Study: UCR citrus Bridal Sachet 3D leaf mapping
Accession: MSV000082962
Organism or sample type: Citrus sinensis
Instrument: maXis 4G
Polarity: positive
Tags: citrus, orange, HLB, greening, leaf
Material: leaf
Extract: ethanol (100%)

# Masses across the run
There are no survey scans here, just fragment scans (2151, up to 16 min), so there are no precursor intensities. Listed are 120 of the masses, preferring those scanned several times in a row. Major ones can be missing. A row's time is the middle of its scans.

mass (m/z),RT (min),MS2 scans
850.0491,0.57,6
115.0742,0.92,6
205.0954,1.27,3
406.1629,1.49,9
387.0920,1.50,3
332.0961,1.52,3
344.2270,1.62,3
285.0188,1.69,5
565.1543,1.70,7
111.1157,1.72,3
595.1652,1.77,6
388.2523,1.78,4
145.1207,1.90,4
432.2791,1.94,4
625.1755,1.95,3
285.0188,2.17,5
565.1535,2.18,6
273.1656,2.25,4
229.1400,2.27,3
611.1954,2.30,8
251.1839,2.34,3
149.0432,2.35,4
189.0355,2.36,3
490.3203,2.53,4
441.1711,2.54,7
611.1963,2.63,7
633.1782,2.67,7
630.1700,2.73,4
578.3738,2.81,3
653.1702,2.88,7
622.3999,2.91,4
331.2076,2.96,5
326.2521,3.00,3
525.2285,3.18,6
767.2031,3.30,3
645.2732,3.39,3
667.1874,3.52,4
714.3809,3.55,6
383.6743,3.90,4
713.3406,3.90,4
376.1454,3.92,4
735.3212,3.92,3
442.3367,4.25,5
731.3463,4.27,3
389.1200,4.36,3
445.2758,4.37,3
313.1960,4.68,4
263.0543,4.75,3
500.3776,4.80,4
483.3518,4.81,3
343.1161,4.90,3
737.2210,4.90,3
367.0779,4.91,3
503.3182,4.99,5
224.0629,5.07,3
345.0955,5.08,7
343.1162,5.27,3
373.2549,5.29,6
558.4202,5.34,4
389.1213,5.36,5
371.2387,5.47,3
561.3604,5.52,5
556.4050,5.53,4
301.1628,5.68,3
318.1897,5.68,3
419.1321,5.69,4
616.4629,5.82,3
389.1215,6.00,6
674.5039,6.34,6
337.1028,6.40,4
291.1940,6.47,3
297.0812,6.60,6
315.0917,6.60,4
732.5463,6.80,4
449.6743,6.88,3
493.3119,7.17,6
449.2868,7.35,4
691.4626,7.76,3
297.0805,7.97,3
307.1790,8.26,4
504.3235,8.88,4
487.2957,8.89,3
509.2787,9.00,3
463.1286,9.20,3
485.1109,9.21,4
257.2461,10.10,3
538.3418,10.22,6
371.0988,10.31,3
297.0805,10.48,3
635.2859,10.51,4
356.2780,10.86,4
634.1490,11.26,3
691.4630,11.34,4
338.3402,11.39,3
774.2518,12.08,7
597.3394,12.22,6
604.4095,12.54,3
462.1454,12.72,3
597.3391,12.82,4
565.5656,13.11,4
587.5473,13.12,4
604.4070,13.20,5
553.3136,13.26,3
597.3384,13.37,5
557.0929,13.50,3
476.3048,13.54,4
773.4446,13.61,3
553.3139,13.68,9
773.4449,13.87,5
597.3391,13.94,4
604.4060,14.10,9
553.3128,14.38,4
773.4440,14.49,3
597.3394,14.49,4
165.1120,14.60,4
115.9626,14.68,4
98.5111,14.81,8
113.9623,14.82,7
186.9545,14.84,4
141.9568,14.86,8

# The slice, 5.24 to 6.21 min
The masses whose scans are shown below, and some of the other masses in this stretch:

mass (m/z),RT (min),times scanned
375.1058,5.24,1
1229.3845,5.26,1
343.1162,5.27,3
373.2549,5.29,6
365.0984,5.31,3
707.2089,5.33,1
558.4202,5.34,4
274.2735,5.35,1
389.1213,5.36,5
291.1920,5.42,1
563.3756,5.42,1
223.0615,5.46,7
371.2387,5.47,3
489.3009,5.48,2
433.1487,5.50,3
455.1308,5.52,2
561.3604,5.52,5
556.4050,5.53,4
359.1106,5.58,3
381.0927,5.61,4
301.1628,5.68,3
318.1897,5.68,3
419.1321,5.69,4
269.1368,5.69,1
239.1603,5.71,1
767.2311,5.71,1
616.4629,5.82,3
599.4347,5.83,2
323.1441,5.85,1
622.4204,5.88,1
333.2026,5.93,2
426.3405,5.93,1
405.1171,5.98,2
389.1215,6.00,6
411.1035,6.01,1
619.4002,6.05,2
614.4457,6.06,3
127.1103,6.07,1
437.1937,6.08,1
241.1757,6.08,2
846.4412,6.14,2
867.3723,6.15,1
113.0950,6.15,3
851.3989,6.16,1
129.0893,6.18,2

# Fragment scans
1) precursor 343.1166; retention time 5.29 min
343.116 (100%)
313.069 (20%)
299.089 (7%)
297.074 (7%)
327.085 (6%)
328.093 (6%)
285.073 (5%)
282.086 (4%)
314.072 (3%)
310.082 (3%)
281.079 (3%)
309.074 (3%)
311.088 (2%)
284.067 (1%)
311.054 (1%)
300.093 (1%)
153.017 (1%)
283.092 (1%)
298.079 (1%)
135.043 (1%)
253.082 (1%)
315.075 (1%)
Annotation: C19H18O6, [M+H]+: Scutellarein tetramethyl ether or an isomer (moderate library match). c1(=O)cc(-c2ccc(OC)cc2)oc2cc(OC)c(OC)c(OC)c12 The isomer 7,3',4',5'-tetramethoxyflavone (COc1ccc2c(=O)cc(-c3cc(OC)c(OC)c(OC)c3)oc2c1) fits about as well. Class: Flavonoids.

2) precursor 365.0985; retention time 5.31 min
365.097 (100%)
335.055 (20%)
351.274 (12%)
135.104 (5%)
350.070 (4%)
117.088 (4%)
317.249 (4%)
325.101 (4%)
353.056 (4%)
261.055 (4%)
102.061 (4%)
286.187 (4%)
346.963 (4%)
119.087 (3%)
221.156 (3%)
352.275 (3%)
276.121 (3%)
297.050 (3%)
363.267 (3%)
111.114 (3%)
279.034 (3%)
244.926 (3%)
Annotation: Elutes with scan 1, and the two masses fit one molecule, C19H18O6, as [M+H]+ there and [M+Na]+ here. That would make the ion C19H18NaO6+.

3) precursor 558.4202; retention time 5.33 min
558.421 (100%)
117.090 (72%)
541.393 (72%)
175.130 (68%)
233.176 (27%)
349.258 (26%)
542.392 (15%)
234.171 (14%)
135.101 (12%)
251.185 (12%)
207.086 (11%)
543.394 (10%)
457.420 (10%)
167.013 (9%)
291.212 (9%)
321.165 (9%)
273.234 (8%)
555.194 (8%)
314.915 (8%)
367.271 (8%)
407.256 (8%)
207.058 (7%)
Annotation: Ion formula C27H60NO10+; adduct and structure open. (p = 0.97)

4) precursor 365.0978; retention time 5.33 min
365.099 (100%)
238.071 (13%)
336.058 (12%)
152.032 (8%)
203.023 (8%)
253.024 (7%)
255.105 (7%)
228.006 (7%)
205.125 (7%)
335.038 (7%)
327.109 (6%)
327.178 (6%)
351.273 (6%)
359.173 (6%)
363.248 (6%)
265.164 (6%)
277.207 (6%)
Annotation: Appears at about the same time as scan 1, and together they fit one molecule, C19H18O6, as [M+H]+ there and [M+Na]+ here. So this ion is probably C19H18NaO6+.

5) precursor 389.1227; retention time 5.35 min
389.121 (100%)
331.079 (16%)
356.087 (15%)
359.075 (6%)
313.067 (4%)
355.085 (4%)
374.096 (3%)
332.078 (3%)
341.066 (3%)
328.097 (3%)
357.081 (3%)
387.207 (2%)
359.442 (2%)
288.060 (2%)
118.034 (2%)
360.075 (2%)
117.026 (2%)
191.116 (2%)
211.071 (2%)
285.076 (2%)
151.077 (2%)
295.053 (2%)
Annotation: [M+H]+ of C20H20O8; a weak lead is Artemetin, COc1ccc(-c2oc3cc(OC)c(OC)c(O)c3c(=O)c2OC)cc1OC or something close to it. (p = 0.56). Likely class: Flavonoids.
Chance of each structure for C20H20O8 [M+H]+: Artemetin, COc1ccc(-c2oc3cc(OC)c(OC)c(O)c3c(=O)c2OC)cc1OC 7% | 7-Hydroxy-3,5,6,3',4'-pentamethoxyflavone, COc1ccc(-c2oc3cc(O)c(OC)c(OC)c3c(=O)c2OC)cc1OC 4% | 8-C-Methylquercetagetin 3,6,7,4'-tetramethyl ether, COc1ccc(-c2oc3c(C)c(OC)c(OC)c(O)c3c(=O)c2OC)cc1O 4% | 8-C-Methylquercetagetin 3,6,7,3'-tetramethyl ether, COc1cc(-c2oc3c(C)c(OC)c(OC)c(O)c3c(=O)c2OC)ccc1O 3% | not listed 82%

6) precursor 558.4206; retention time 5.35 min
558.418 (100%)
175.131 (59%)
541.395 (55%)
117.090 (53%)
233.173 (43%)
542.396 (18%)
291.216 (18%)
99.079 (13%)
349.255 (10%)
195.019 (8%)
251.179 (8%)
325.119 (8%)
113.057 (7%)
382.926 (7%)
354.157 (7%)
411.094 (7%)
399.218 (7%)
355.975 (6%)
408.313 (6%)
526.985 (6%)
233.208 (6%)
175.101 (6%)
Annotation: [M+NH4]+ of C27H56O10; a weak lead is PPG (9), CC(O)COC(C)COC(C)COC(C)COC(C)COC(C)COC(C)COC(C)COC(C)CO or something close to it. (p = 0.54).
Chance of each structure for C27H56O10 [M+NH4]+: PPG (9), CC(O)COC(C)COC(C)COC(C)COC(C)COC(C)COC(C)COC(C)COC(C)CO 46% | not listed 54%

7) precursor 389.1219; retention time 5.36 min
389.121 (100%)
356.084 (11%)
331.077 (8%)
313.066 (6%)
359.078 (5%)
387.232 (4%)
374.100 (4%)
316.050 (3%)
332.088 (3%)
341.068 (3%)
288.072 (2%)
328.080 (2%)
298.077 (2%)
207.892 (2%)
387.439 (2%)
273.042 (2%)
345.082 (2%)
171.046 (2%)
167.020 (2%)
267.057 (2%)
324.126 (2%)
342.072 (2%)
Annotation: Likely formula C20H20O8 ([M+H]+, ion C20H21O8+).

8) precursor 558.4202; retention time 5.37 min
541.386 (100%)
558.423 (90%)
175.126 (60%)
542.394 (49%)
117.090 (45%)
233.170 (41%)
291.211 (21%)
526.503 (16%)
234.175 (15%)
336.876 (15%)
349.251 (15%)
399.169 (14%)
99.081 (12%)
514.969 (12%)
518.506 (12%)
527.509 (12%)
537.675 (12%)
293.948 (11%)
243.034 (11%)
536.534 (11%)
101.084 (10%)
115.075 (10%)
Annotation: Best ion formula, uncertain: C27H60NO10+. This ion alone may not settle the call.

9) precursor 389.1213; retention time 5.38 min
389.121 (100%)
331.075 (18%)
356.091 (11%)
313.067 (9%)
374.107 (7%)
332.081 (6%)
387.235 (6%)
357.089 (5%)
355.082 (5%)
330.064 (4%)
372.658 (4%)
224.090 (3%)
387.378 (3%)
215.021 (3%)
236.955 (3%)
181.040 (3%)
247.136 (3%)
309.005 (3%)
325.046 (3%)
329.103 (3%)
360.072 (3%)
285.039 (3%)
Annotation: Ion formula C20H21O8+; adduct and structure open. A better scan would help confirm this.

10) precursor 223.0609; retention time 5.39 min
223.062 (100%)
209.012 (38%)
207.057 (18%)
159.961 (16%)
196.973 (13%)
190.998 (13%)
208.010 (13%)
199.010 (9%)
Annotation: Probably not a sample metabolite as such: iron adduct ion, FeC7H19O4+. A better scan would help confirm this. (p = 0.76)

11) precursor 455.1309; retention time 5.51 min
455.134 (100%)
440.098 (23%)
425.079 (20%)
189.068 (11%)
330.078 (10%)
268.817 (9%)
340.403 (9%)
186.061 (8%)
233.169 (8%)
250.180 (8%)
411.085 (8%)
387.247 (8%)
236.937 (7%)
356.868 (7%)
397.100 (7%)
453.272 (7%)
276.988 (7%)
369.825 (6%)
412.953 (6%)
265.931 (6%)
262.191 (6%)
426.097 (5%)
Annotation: Best ion formula, uncertain: C22H24NaO9+. A better scan would help confirm this.

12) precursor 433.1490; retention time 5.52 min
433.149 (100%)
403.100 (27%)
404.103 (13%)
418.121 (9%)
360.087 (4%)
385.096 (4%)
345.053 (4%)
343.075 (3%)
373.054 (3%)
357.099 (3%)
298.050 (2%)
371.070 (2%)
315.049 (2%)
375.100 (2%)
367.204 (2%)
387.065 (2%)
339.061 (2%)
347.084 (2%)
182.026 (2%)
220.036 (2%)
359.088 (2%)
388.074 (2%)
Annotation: Likely formula C22H24O9 ([M+H]+, ion C22H25O9+). (p = 0.81) Likely class: Flavonoids.

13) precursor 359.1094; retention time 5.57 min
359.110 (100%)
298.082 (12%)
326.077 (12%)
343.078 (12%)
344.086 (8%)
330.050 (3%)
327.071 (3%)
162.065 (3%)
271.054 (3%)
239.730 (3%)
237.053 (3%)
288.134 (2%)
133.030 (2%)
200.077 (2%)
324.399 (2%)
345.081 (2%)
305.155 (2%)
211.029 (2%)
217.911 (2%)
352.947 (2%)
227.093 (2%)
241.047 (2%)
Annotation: Best ion formula, uncertain: C19H19O7+. (p = 0.68).
Chance of each structure for C19H18O7 [M+H]+: COc1cc(OC)c2c(=O)c(O)c(-c3ccc(OC)c(OC)c3)oc2c1 25% | not listed 75%

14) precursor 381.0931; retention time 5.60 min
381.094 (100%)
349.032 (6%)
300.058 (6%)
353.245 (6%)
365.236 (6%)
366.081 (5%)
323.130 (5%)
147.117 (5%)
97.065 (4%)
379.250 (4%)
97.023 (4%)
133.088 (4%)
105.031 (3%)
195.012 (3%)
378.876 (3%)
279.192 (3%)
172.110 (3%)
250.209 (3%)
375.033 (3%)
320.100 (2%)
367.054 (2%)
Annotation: Best ion formula, uncertain: C19H18NaO7+. A better scan would help confirm this.

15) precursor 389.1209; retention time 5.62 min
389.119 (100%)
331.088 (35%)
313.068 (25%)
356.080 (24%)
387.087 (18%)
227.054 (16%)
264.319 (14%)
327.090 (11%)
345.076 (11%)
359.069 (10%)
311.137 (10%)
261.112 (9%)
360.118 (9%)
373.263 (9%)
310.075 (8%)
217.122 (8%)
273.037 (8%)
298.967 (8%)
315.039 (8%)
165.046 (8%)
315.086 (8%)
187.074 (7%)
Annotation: Ion formula C20H21O8+; adduct and structure open. A better scan would help confirm this.

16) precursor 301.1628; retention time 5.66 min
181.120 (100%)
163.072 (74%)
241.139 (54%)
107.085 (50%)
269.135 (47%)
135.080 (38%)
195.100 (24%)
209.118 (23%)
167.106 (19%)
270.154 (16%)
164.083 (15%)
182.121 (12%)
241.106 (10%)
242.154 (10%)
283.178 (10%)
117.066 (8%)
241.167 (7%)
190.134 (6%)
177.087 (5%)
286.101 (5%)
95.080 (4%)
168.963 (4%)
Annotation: Best ion formula, uncertain: C15H25O6+. This ion alone may not settle the call. Much of the strong signal is not assigned to this ion.

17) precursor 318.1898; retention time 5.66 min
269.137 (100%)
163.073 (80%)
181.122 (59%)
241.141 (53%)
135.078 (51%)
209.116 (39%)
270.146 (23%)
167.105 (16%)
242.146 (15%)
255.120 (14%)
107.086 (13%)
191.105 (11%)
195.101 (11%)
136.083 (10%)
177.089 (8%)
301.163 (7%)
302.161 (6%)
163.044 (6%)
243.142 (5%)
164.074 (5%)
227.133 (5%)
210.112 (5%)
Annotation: Likely formula C15H24O6 ([M+NH4]+, ion C15H28NO6+). (p = 0.95)

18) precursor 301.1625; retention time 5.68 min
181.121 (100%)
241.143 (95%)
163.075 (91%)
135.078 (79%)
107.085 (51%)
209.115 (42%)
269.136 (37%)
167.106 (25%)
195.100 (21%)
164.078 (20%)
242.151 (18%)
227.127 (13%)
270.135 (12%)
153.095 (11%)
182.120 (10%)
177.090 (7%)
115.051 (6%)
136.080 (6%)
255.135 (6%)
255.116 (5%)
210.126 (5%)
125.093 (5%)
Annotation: Elutes with scan 17, and together they fit one molecule, C15H24O6, as [M+NH4]+ there and [M+H]+ here. That would make the ion C15H25O6+.

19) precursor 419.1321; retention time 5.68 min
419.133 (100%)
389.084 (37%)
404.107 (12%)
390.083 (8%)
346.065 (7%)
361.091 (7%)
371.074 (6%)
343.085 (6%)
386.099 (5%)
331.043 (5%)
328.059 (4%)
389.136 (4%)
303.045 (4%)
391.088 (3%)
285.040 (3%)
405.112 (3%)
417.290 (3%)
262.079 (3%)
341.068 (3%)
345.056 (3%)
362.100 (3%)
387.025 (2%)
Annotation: [M+H]+ of C21H22O9; a weak lead is 7-Hydroxy-3,3',4',5,6,8-hexamethoxyflavone, COc1ccc(-c2oc3c(OC)c(O)c(OC)c(OC)c3c(=O)c2OC)cc1OC or something close to it. (p = 0.52) Likely class: Flavonoids.

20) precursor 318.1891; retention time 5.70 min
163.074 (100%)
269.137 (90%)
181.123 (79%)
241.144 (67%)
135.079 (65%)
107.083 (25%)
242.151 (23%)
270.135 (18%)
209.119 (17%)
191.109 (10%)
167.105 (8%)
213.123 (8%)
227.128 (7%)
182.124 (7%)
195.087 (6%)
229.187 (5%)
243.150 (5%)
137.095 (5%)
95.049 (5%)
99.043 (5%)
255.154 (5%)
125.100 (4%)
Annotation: Likely formula C15H24O6 ([M+NH4]+, ion C15H28NO6+). (p = 0.94)

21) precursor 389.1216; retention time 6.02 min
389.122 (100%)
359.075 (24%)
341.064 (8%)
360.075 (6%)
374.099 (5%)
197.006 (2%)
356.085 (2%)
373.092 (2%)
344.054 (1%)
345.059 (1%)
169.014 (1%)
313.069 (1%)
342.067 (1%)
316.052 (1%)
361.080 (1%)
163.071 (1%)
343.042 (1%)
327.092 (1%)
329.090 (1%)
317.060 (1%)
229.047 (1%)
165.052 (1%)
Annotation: 5-Demethylnobiletin, C20H20O8, [M+H]+, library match (level 2). SMILES COc1ccc(-c2cc(=O)c3c(O)c(OC)c(OC)c(OC)c3o2)cc1OC. (Flavonoids)

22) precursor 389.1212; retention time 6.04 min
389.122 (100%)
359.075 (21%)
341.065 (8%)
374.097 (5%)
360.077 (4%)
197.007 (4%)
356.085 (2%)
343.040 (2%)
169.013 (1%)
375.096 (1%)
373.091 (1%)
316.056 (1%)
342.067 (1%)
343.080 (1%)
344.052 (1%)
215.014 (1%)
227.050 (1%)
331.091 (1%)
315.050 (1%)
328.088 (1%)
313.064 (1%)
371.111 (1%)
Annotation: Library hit: 5-Demethylnobiletin; C20H20O8; [M+H]+; COc1ccc(-c2cc(=O)c3c(O)c(OC)c(OC)c(OC)c3o2)cc1OC.

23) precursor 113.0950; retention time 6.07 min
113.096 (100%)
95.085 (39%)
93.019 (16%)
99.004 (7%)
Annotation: Ion formula C7H13O+; adduct and structure open. (p = 0.91)

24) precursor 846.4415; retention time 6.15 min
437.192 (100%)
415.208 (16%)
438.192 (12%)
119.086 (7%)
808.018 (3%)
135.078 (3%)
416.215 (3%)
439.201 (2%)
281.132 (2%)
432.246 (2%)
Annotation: Best ion formula, uncertain: C48H64NO12+. This ion alone may not settle the call. (p = 0.77)

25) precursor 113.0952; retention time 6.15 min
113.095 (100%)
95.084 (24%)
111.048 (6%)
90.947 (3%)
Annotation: Likely formula C7H12O ([M+H]+, ion C7H13O+). (p = 0.74).
Chance of each structure for C7H12O [M+H]+: 2-methylcyclohexanone, CC1CCCCC1=O 17% | 4-methylcyclohexanone, CC1CCC(=O)CC1 8% | 3-methylcyclohexanone, CC1CCCC(=O)C1 3% | not listed 72%

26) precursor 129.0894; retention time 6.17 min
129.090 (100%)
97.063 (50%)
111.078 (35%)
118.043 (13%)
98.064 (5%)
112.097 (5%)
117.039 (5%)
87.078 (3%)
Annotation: Losses from the precursor: H2O to 111.078, CH4O to 97.063.

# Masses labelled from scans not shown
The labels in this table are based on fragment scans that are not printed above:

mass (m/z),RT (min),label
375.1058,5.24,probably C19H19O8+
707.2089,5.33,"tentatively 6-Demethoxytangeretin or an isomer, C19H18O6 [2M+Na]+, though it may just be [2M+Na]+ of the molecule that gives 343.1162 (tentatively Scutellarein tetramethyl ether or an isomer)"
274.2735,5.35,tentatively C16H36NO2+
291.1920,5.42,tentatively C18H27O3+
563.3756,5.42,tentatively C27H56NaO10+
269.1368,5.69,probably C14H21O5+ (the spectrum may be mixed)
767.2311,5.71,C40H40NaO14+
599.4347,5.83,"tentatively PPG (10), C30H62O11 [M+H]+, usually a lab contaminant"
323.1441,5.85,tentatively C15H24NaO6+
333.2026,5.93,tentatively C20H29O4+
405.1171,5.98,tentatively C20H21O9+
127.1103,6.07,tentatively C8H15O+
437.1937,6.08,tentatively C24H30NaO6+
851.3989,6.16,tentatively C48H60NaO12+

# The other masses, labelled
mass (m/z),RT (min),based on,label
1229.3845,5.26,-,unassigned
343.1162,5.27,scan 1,"tentatively Scutellarein tetramethyl ether or an isomer, C19H18O6 [M+H]+"
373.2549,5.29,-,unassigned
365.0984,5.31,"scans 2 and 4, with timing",probably [M+Na]+ of the molecule that gives 343.1162 (tentatively Scutellarein tetramethyl ether or an isomer)
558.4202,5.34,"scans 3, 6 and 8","tentatively PPG (9) or an isomer, C27H56O10 [M+NH4]+, usually a lab contaminant"
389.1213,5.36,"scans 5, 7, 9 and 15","tentatively Artemetin or an isomer, C20H20O8 [M+H]+"
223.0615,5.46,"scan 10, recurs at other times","probably an iron adduct ion (perhaps background, or a peak's tail)"
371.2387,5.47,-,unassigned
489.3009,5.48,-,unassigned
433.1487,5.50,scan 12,probably C22H24O9 [M+H]+
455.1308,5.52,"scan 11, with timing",probably [M+Na]+ of the molecule that gives 433.1487 (C22H24O9)
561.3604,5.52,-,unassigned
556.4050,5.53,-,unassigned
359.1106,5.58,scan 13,tentatively C19H19O7+
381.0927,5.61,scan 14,tentatively C19H18NaO7+
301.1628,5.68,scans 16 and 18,probably C15H24O6 [M+H]+
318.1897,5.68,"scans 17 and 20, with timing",probably [M+NH4]+ of the molecule that gives 301.1628 (C15H24O6)
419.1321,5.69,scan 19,"tentatively 7-Hydroxy-3,3',4',5,6,8-hexamethoxyflavone or an isomer, C21H22O9 [M+H]+"
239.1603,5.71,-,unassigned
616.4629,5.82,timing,"probably [M+NH4]+ of the molecule that gives 599.4347 (tentatively PPG (10)), usually a lab contaminant"
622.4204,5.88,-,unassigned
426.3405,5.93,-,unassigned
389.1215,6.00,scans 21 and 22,"putatively 5-Demethylnobiletin, C20H20O8 [M+H]+"
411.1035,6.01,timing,probably [M+Na]+ of the molecule that gives 389.1215 (putatively 5-Demethylnobiletin)
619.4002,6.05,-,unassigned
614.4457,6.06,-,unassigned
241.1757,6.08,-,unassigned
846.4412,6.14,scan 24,tentatively C48H64NO12+
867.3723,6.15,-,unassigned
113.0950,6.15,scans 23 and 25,probably C7H12O [M+H]+
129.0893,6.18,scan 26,unassigned

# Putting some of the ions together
- At 5.27 min, 2 masses probably come from one molecule, tentatively Scutellarein tetramethyl ether or an isomer (C19H18O6): 343.1162 [M+H]+ and 365.0984 [M+Na]+.
- At 5.50 min, 2 masses probably come from one molecule, C22H24O9: 433.1487 [M+H]+ and 455.1308 [M+Na]+.
- At 5.68 min, 2 masses probably come from one molecule, C15H24O6: 301.1628 [M+H]+ and 318.1897 [M+NH4]+.
- At 5.83 min, 2 masses probably come from one molecule, tentatively PPG (10) (C30H62O11), usually a lab contaminant: 599.4347 [M+H]+ and 616.4629 [M+NH4]+.
- At 6.00 min, 2 masses probably come from one molecule, putatively 5-Demethylnobiletin (C20H20O8): 389.1215 [M+H]+ and 411.1035 [M+Na]+.